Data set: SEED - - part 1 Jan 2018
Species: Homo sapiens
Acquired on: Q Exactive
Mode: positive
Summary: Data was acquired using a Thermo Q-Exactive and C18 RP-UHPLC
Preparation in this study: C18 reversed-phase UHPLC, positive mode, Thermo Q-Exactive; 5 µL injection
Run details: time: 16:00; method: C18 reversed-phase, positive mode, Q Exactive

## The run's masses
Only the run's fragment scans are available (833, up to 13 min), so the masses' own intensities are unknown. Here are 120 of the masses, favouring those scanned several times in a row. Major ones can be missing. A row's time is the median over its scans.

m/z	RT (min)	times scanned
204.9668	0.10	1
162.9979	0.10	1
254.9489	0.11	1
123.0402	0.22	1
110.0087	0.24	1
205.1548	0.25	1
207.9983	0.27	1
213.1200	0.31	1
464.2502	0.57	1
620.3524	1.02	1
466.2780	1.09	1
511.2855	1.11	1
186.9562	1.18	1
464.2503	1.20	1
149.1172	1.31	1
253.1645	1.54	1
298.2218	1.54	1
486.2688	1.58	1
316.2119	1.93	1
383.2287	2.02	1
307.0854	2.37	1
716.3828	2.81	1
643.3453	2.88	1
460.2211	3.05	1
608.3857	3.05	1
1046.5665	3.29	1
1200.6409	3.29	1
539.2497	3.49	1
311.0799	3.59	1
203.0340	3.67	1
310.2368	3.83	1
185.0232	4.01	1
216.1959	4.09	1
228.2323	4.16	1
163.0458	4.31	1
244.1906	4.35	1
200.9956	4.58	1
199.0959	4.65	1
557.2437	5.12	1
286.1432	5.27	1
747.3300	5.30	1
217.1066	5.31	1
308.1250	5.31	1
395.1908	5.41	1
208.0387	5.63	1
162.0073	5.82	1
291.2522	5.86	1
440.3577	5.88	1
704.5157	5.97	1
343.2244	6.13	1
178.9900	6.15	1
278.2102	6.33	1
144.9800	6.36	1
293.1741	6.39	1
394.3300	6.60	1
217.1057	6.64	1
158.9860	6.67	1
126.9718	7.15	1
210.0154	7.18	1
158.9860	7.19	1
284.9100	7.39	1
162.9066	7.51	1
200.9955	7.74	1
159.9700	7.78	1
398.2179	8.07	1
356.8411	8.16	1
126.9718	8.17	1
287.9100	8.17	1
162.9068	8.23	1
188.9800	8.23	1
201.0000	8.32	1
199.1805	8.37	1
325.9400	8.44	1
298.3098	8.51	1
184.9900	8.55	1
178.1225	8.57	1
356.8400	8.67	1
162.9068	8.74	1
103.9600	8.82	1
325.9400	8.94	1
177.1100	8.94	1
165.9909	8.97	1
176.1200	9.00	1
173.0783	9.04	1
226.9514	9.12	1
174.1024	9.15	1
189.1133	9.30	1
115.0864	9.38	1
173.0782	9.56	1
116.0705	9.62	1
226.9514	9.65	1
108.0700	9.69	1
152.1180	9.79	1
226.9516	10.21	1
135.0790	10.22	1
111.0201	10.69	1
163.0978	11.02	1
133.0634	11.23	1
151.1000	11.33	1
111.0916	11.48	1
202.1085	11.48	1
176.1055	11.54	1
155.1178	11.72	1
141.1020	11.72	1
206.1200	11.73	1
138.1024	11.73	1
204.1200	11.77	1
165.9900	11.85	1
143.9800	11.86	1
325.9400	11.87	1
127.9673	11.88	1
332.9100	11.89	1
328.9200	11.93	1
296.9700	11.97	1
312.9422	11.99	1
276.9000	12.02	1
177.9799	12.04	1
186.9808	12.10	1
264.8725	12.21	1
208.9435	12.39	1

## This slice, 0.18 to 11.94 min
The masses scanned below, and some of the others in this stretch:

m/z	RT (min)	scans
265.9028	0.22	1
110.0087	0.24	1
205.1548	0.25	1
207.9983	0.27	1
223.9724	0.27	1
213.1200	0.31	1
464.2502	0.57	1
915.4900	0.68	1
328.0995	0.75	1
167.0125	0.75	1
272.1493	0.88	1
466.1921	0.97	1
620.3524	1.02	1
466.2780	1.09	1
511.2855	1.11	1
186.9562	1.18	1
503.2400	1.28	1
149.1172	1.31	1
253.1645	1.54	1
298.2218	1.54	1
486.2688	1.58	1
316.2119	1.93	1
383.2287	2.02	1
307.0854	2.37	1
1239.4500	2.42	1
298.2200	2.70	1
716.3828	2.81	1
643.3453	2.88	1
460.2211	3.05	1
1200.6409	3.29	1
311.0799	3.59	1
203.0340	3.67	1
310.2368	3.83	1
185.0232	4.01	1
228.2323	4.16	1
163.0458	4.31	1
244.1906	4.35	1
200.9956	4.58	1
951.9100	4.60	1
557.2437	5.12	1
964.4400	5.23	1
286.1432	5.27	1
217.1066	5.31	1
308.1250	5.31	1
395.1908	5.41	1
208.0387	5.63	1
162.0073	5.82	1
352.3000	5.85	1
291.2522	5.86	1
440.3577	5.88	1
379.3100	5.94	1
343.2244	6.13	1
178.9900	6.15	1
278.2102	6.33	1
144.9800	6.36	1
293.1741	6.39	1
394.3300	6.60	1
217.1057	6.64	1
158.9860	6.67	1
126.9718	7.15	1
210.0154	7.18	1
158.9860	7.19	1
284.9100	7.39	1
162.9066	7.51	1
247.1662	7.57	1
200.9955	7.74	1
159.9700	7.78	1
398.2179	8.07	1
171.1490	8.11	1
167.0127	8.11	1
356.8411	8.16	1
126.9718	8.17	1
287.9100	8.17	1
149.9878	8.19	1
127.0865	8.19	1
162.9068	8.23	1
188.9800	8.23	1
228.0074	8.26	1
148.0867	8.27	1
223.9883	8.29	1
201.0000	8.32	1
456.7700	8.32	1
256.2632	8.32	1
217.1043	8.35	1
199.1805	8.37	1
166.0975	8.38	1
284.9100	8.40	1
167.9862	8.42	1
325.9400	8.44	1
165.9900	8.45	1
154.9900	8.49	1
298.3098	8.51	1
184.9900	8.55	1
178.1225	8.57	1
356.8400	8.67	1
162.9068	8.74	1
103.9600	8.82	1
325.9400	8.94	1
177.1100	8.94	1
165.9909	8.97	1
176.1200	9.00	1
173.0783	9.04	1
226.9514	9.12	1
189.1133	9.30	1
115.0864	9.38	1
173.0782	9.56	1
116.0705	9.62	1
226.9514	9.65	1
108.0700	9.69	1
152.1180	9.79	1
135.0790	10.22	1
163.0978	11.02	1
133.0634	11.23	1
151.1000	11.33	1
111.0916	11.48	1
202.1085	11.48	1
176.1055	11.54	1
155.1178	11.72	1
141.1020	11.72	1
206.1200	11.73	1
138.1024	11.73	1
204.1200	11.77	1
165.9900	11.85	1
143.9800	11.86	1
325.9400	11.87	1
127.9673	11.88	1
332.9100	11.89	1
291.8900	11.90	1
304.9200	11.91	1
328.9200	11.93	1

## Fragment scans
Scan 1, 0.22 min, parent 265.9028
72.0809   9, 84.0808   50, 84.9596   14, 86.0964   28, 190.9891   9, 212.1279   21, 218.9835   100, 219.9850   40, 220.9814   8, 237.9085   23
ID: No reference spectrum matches. Formula: undetermined. Precursor loses CO to 237.9085.

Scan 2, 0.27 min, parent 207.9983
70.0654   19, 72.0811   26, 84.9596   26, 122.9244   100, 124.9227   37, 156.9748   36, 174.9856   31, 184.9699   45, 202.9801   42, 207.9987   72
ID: Likely inorganic or metal-containing ion.

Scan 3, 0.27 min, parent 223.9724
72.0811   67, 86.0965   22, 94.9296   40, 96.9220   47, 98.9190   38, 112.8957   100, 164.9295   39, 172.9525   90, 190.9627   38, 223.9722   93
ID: Likely inorganic or metal-containing ion.

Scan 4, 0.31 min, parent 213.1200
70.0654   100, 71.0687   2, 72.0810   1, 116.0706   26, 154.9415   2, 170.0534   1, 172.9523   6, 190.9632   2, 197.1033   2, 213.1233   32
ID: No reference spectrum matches. Formula: undetermined. By mass alone: 116.0706 C5H10NO2+, 70.0654 C4H8N+.

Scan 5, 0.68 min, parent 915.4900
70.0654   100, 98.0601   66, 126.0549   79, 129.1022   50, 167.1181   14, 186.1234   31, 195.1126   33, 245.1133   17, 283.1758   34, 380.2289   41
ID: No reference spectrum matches. Formula: undetermined. By mass alone: 167.1181 C9H15N2O+, 129.1022 C6H13N2O+, 126.0549 C6H8NO2+, 98.0601 C5H8NO+, 70.0654 C4H8N+.

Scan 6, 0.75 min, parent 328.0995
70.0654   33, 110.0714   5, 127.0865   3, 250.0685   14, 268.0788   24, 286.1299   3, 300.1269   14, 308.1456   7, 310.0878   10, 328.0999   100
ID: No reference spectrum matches. Formula: undetermined. Precursor loses C2H4O2 to 268.0788. By mass alone: 127.0865 C6H11N2O+, 110.0714 C5H8N3+, 70.0654 C4H8N+.

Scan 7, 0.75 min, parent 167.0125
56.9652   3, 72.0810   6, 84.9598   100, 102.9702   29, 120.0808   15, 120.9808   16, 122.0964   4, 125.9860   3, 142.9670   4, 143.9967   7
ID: Likely calcium adduct ion: CaC5H7N2O2+.

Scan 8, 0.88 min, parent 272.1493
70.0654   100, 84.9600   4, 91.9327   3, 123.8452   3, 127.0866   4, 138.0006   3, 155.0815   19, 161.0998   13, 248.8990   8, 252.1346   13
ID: Best ion formula, uncertain: C13H22NO5+. This spectrum alone may not be enough to confirm it.
Fragment ions:
- m/z 70.0654 C4H8N+

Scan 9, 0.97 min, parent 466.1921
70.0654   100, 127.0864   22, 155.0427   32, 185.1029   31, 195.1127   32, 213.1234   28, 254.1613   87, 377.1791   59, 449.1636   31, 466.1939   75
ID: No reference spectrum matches. Formula: undetermined. By mass alone: 127.0864 C6H11N2O+, 70.0654 C4H8N+.

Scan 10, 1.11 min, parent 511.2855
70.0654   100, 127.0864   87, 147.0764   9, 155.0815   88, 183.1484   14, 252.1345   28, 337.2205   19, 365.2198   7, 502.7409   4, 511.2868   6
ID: Ion C23H39N6O7+, likely [M+H]+ of C23H38N6O7; structure open.
Fragment ions:
- m/z 70.0654 C4H8N+
- m/z 127.0864 C6H11N2O+
- m/z 147.0764 C5H11N2O3+
- m/z 155.0815 C7H11N2O2+
- m/z 183.1484 C10H19N2O+
- m/z 252.1345 C12H18N3O3+
- m/z 511.2868 precursor

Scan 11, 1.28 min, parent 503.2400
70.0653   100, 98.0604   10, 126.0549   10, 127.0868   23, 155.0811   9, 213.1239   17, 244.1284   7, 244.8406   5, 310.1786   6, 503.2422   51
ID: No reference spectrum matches. Formula: undetermined. By mass alone: 127.0868 C6H11N2O+, 126.0549 C6H8NO2+, 98.0604 C5H8NO+, 70.0653 C4H8N+.

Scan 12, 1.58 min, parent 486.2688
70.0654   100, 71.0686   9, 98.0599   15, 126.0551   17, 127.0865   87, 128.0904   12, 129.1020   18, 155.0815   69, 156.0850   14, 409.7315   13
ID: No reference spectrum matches. Formula: undetermined. By mass alone: 155.0815 C7H11N2O2+, 129.1020 C6H13N2O+, 127.0865 C6H11N2O+, 126.0551 C6H8NO2+, 98.0599 C5H8NO+, 70.0654 C4H8N+.

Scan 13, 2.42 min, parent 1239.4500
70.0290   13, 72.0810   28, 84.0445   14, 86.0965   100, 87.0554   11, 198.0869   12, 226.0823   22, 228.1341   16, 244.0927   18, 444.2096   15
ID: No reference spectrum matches. Formula: undetermined. By mass alone: 87.0554 C3H7N2O+, 86.0965 C5H12N+, 84.0445 C4H6NO+, 72.0810 C4H10N+, 70.0290 C3H4NO+.

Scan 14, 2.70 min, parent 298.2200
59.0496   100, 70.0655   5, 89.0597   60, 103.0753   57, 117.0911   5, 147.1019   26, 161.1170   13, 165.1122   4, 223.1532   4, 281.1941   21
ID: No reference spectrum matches. Formula: undetermined. Precursor loses NH3 to 281.1941. By mass alone: 89.0597 C4H9O2+, 70.0655 C4H8N+, 59.0496 C3H7O+.

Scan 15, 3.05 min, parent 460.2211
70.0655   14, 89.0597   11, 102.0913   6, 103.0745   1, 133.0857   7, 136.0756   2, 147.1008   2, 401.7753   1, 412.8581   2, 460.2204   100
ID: Best ion formula, uncertain: C22H35KN3O5+. Another ion of the same compound would help confirm this.
Fragment ions:
- m/z 70.0655 C4H8N+
- m/z 102.0913 C5H12NO+
- m/z 103.0745 C5H11O2+
- m/z 136.0756 C8H10NO+
- m/z 147.1008 C7H15O3+
- m/z 460.2204 precursor

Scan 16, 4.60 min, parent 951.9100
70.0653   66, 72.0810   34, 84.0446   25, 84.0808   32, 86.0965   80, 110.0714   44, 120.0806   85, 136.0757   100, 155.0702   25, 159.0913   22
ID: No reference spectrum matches. Formula: undetermined. By mass alone: 159.0913 C10H11N2+, 155.0702 C8H11O3+, 136.0757 C8H10NO+, 120.0806 C8H10N+, 110.0714 C5H8N3+, 86.0965 C5H12N+, 84.0808 C5H10N+, 84.0446 C4H6NO+, 72.0810 C4H10N+, 70.0653 C4H8N+.

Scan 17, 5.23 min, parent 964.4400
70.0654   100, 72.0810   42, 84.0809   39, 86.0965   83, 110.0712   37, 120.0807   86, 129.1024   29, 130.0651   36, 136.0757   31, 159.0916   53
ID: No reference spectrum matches. Formula: undetermined. By mass alone: 159.0916 C10H11N2+, 136.0757 C8H10NO+, 130.0651 C9H8N+, 129.1024 C6H13N2O+, 120.0807 C8H10N+, 110.0712 C5H8N3+, 86.0965 C5H12N+, 84.0809 C5H10N+, 72.0810 C4H10N+, 70.0654 C4H8N+.

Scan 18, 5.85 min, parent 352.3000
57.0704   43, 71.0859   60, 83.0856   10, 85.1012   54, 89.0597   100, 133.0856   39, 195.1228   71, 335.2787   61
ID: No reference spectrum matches. Formula: undetermined. By mass alone: 133.0856 C6H13O3+, 89.0597 C4H9O2+, 85.1012 C6H13+, 83.0856 C6H11+, 71.0859 C5H11+, 57.0704 C4H9+.

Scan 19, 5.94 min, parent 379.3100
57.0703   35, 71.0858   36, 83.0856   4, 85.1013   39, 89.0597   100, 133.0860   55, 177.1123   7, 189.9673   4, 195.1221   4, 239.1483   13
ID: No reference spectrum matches. Formula: undetermined. By mass alone: 133.0860 C6H13O3+, 89.0597 C4H9O2+, 85.1013 C6H13+, 71.0858 C5H11+, 57.0703 C4H9+.

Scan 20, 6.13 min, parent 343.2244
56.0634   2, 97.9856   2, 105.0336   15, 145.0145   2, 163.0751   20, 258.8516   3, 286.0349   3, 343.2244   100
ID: Best ion formula, uncertain: C17H36KO4+. Another ion of the same compound would help confirm this.

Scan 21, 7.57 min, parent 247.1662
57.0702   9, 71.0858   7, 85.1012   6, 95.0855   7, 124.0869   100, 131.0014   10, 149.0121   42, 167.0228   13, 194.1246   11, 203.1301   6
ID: Best ion formula, uncertain: C12H19N6+. Another ion of the same compound would help confirm this.
Fragment ions:
- m/z 57.0702 C4H9+
- m/z 71.0858 C5H11+
- m/z 85.1012 C6H13+
- m/z 95.0855 C7H11+
- m/z 124.0869 C6H10N3+
- m/z 203.1301 C11H15N4+ loss of CH4N2

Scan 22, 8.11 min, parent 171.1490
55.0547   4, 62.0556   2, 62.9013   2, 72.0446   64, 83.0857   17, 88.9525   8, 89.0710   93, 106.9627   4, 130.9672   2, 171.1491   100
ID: Ion C9H19N2O+, likely [M+H]+ of C9H18N2O; structure open.
Fragment ions:
- m/z 72.0446 C3H6NO+ loss of C6H13N
- m/z 83.0857 C6H11+ loss of C3H8N2O
- m/z 89.0710 C3H9N2O+ loss of C6H10
- m/z 171.1491 precursor
Chance of each structure for C9H18N2O [M+H]+:
- 3-Cyclohexyl-1,1-dimethylurea, CN(C)C(=O)NC1CCCCC1 (28%)
- not listed (72%)

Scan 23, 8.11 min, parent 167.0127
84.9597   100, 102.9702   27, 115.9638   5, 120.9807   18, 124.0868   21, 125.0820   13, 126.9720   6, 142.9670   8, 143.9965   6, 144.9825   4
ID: Likely inorganic or metal-containing ion.

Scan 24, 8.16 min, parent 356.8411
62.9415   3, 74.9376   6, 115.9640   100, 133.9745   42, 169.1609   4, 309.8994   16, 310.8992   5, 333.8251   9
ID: Likely inorganic or metal-containing ion.

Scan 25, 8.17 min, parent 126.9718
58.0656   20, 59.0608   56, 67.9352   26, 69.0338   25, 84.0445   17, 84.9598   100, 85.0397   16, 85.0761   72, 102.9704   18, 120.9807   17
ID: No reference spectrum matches. Formula: undetermined.

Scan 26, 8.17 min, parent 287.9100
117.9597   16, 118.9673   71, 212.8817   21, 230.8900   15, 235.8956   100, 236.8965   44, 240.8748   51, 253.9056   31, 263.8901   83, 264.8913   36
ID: Likely inorganic or metal-containing ion.

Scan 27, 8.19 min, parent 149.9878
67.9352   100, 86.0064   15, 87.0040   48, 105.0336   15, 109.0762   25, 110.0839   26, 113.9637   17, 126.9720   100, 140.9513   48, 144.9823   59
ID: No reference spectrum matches. Formula: undetermined.

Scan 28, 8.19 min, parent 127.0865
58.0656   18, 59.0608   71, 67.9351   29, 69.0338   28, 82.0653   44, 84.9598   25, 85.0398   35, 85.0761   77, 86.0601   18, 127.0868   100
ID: Tentatively 2,4-dimethyl-4,5-dihydro-1H-pyrimidin-6-one, CC1=NC(C)CC(=O)N1 (C6H10N2O, [M+H]+).
Fragment ions:
- m/z 58.0656 C3H8N+ loss of C3H3NO
- m/z 59.0608 C2H7N2+ loss of C4H4O
- m/z 69.0338 C4H5O+ loss of C2H6N2
- m/z 82.0653 C5H8N+ loss of CH3NO
- m/z 85.0398 C3H5N2O+ loss of C3H6
- m/z 85.0761 C4H9N2+ loss of C2H2O
- m/z 86.0601 C4H8NO+ loss of C2H3N
- m/z 127.0868 precursor
Chance of each structure for C6H10N2O [M+H]+:
- 2,4-dimethyl-4,5-dihydro-1H-pyrimidin-6-one, CC1=NC(C)CC(=O)N1 (62%)
- 2-methyl-1,4,5,6-tetrahydro-1,3-diazepin-7-one, CC1=NCCCC(=O)N1 (4%)
- not listed (34%)

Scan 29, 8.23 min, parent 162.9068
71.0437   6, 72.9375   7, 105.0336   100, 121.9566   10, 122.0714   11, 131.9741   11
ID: Likely inorganic or metal-containing ion. A better scan would help confirm this.

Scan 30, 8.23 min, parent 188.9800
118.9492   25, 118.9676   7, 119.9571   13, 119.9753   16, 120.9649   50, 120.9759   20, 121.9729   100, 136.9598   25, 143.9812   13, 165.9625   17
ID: Likely inorganic or metal-containing ion.

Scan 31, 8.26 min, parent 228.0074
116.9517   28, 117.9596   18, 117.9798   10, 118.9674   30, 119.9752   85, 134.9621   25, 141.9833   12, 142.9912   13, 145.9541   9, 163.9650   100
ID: Likely inorganic or metal-containing ion.

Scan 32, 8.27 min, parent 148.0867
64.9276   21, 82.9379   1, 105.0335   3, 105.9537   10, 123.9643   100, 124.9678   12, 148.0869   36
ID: Best ion formula, uncertain: C8H10N3+. Another ion of the same compound would help confirm this. Much of the strong signal is not assigned to this ion.

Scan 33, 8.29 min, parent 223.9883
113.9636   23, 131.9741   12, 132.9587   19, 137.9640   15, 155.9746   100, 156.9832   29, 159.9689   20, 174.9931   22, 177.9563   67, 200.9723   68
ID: Likely inorganic or metal-containing ion.

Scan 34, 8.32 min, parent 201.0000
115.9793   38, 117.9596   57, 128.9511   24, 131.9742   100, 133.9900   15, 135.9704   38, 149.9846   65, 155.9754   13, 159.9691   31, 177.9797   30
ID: Likely inorganic or metal-containing ion.

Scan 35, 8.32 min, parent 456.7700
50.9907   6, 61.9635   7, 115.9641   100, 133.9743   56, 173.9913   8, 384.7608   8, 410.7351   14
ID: Likely inorganic or metal-containing ion. A better scan would help confirm this.

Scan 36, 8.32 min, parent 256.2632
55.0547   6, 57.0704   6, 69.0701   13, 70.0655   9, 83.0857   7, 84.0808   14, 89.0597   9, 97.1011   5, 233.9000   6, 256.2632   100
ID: Best ion formula, uncertain: C16H34NO+.
Fragment ions:
- m/z 55.0547 C4H7+
- m/z 57.0704 C4H9+
- m/z 69.0701 C5H9+
- m/z 70.0655 C4H8N+
- m/z 83.0857 C6H11+
- m/z 84.0808 C5H10N+
- m/z 97.1011 C7H13+
- m/z 256.2632 precursor

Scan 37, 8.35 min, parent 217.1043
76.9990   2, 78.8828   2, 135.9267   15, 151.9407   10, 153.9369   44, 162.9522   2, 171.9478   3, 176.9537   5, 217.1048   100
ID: Likely inorganic or metal-containing ion.

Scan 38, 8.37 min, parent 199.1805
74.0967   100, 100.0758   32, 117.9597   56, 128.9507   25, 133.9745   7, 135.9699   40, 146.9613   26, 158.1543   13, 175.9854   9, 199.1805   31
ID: Best ion formula, uncertain: C11H23N2O+. A better scan would help confirm this.

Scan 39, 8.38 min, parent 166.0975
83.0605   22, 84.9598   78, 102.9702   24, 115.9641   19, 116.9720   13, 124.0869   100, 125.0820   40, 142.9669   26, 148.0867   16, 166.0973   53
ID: Best ion formula, uncertain: C8H12N3O+.

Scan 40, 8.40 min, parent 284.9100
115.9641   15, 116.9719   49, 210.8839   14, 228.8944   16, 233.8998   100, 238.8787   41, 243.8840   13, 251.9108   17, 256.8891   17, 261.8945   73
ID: Likely inorganic or metal-containing ion.

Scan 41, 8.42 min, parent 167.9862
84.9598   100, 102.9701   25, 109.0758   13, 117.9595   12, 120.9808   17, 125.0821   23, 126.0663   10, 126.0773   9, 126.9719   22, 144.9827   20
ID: Likely inorganic or metal-containing ion.

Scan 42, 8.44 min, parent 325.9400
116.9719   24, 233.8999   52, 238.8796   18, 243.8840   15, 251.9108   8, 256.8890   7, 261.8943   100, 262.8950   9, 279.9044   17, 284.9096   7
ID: Likely inorganic or metal-containing ion.

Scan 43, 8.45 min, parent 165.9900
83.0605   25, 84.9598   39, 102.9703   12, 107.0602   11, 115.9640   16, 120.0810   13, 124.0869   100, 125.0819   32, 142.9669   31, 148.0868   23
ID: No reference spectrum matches. Formula: undetermined.

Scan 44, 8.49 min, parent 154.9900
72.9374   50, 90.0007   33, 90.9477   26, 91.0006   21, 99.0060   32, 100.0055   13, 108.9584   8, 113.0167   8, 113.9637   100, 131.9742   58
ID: Likely iron adduct ion: FeC4H7N2O+.

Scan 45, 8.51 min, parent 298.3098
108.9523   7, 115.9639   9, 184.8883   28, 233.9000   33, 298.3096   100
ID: The ion is C19H40NO+.

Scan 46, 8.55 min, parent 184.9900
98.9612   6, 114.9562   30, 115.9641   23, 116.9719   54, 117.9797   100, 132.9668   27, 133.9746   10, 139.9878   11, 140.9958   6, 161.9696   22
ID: Likely inorganic or metal-containing ion.

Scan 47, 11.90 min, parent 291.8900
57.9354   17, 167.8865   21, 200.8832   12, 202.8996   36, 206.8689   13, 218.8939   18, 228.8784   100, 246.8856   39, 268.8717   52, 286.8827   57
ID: Likely inorganic or metal-containing ion.

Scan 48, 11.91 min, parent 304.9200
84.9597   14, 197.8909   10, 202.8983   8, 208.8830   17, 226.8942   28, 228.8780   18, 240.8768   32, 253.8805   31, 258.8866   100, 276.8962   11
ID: Likely inorganic or metal-containing ion.

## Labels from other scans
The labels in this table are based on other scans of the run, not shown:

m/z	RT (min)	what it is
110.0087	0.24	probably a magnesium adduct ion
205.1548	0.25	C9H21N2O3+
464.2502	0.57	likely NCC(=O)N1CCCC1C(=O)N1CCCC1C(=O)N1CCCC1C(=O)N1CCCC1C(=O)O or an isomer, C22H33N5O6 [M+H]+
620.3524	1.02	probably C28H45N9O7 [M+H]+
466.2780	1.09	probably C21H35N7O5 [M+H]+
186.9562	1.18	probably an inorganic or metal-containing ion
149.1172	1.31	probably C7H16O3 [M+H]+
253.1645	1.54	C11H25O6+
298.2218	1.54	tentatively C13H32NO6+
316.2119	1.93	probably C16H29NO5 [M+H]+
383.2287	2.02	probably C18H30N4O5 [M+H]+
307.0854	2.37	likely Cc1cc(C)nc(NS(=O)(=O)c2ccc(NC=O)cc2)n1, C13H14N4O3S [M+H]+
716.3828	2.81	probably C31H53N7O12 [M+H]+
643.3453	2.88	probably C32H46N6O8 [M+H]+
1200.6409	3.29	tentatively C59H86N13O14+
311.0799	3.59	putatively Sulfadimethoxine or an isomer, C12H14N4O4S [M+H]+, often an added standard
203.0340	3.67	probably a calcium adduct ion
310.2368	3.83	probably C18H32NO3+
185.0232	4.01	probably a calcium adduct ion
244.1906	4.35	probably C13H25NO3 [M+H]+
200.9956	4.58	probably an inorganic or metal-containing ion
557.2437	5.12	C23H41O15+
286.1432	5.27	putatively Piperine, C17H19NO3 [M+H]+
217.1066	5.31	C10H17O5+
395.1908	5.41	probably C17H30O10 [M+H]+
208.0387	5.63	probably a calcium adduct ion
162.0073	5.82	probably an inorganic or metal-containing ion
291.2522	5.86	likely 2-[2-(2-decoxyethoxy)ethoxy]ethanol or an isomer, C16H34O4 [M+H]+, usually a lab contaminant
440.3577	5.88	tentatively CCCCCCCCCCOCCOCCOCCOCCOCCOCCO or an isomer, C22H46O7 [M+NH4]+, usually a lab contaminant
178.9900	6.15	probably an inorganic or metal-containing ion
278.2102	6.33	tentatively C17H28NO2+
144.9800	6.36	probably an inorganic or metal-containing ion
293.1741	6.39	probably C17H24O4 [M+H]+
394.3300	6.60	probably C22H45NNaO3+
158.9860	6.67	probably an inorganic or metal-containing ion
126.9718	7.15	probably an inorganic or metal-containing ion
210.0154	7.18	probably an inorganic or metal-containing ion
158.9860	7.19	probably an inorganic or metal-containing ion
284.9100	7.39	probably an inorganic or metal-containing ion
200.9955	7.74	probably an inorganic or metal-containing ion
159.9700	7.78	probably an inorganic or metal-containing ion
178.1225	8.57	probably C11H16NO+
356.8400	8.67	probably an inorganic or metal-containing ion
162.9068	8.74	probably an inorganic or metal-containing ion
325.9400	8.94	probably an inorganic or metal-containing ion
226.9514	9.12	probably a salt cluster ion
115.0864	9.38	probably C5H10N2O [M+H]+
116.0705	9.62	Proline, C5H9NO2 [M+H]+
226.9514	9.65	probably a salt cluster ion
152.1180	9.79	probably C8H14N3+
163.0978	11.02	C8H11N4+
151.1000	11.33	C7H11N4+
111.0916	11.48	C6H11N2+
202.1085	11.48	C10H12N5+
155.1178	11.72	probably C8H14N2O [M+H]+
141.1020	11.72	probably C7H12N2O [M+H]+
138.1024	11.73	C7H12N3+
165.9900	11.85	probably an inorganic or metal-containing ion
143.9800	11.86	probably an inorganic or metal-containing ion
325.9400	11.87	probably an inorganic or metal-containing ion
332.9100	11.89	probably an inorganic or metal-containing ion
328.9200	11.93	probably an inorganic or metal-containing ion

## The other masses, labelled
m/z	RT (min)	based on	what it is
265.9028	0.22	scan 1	unlabelled
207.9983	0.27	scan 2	probably an inorganic or metal-containing ion
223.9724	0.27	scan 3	probably an inorganic or metal-containing ion
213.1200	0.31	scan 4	unlabelled
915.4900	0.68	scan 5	unlabelled
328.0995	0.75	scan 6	unlabelled
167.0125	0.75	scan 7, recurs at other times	probably a calcium adduct ion (perhaps background, or a peak's tail)
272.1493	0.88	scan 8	tentatively C13H22NO5+
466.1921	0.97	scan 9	unlabelled
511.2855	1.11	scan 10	probably C23H38N6O7 [M+H]+
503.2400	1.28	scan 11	unlabelled
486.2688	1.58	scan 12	unlabelled
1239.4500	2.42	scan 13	unlabelled
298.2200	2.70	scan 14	unlabelled
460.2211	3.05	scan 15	tentatively C22H35KN3O5+
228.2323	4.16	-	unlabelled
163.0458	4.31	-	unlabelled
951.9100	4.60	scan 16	unlabelled
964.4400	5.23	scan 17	unlabelled
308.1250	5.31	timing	probably [M+Na]+ of the molecule that gives 286.1432 (putatively Piperine)
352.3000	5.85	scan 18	unlabelled
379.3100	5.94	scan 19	unlabelled
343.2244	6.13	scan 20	tentatively C17H36KO4+
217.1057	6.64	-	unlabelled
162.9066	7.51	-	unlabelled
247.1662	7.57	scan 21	tentatively C12H19N6+
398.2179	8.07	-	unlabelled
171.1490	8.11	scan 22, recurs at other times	probably C9H18N2O [M+H]+ (perhaps background, or a peak's tail)
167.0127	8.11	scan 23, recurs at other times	probably an inorganic or metal-containing ion (perhaps background, or a peak's tail)
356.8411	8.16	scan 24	probably an inorganic or metal-containing ion
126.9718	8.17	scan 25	unlabelled
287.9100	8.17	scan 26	probably an inorganic or metal-containing ion
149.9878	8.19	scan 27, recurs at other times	unlabelled (perhaps background, or a peak's tail)
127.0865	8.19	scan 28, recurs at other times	tentatively 2,4-dimethyl-4,5-dihydro-1H-pyrimidin-6-one, C6H10N2O [M+H]+ (perhaps background, or a peak's tail)
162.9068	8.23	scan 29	probably an inorganic or metal-containing ion
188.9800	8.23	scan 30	probably an inorganic or metal-containing ion
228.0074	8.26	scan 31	probably an inorganic or metal-containing ion
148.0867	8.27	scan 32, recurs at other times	tentatively C8H10N3+ (the spectrum may be mixed) (perhaps background, or a peak's tail)
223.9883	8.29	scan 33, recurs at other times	probably an inorganic or metal-containing ion (perhaps background, or a peak's tail)
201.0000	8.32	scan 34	probably an inorganic or metal-containing ion
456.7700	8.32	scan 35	probably an inorganic or metal-containing ion
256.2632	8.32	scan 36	tentatively C16H34NO+
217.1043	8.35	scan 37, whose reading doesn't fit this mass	unlabelled
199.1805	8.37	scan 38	tentatively C11H23N2O+
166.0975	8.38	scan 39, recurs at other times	tentatively C8H12N3O+ (perhaps background, or a peak's tail)
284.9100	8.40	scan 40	probably an inorganic or metal-containing ion
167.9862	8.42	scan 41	probably an inorganic or metal-containing ion
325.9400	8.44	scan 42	probably an inorganic or metal-containing ion
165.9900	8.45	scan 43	unlabelled
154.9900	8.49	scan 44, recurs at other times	probably an iron adduct ion (perhaps background, or a peak's tail)
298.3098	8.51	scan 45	probably C19H40NO+
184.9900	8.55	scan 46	probably an inorganic or metal-containing ion
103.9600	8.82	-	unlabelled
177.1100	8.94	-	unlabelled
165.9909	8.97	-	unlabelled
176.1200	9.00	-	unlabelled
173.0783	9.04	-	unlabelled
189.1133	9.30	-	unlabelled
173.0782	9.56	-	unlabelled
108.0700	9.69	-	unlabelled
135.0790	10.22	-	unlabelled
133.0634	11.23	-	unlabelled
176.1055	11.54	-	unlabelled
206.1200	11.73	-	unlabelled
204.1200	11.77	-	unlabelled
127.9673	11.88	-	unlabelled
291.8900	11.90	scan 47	probably an inorganic or metal-containing ion
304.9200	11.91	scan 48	probably an inorganic or metal-containing ion

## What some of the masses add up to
- At 5.27 min, 2 masses probably come from one molecule, putatively Piperine (C17H19NO3): 286.1432 [M+H]+ and 308.1250 [M+Na]+.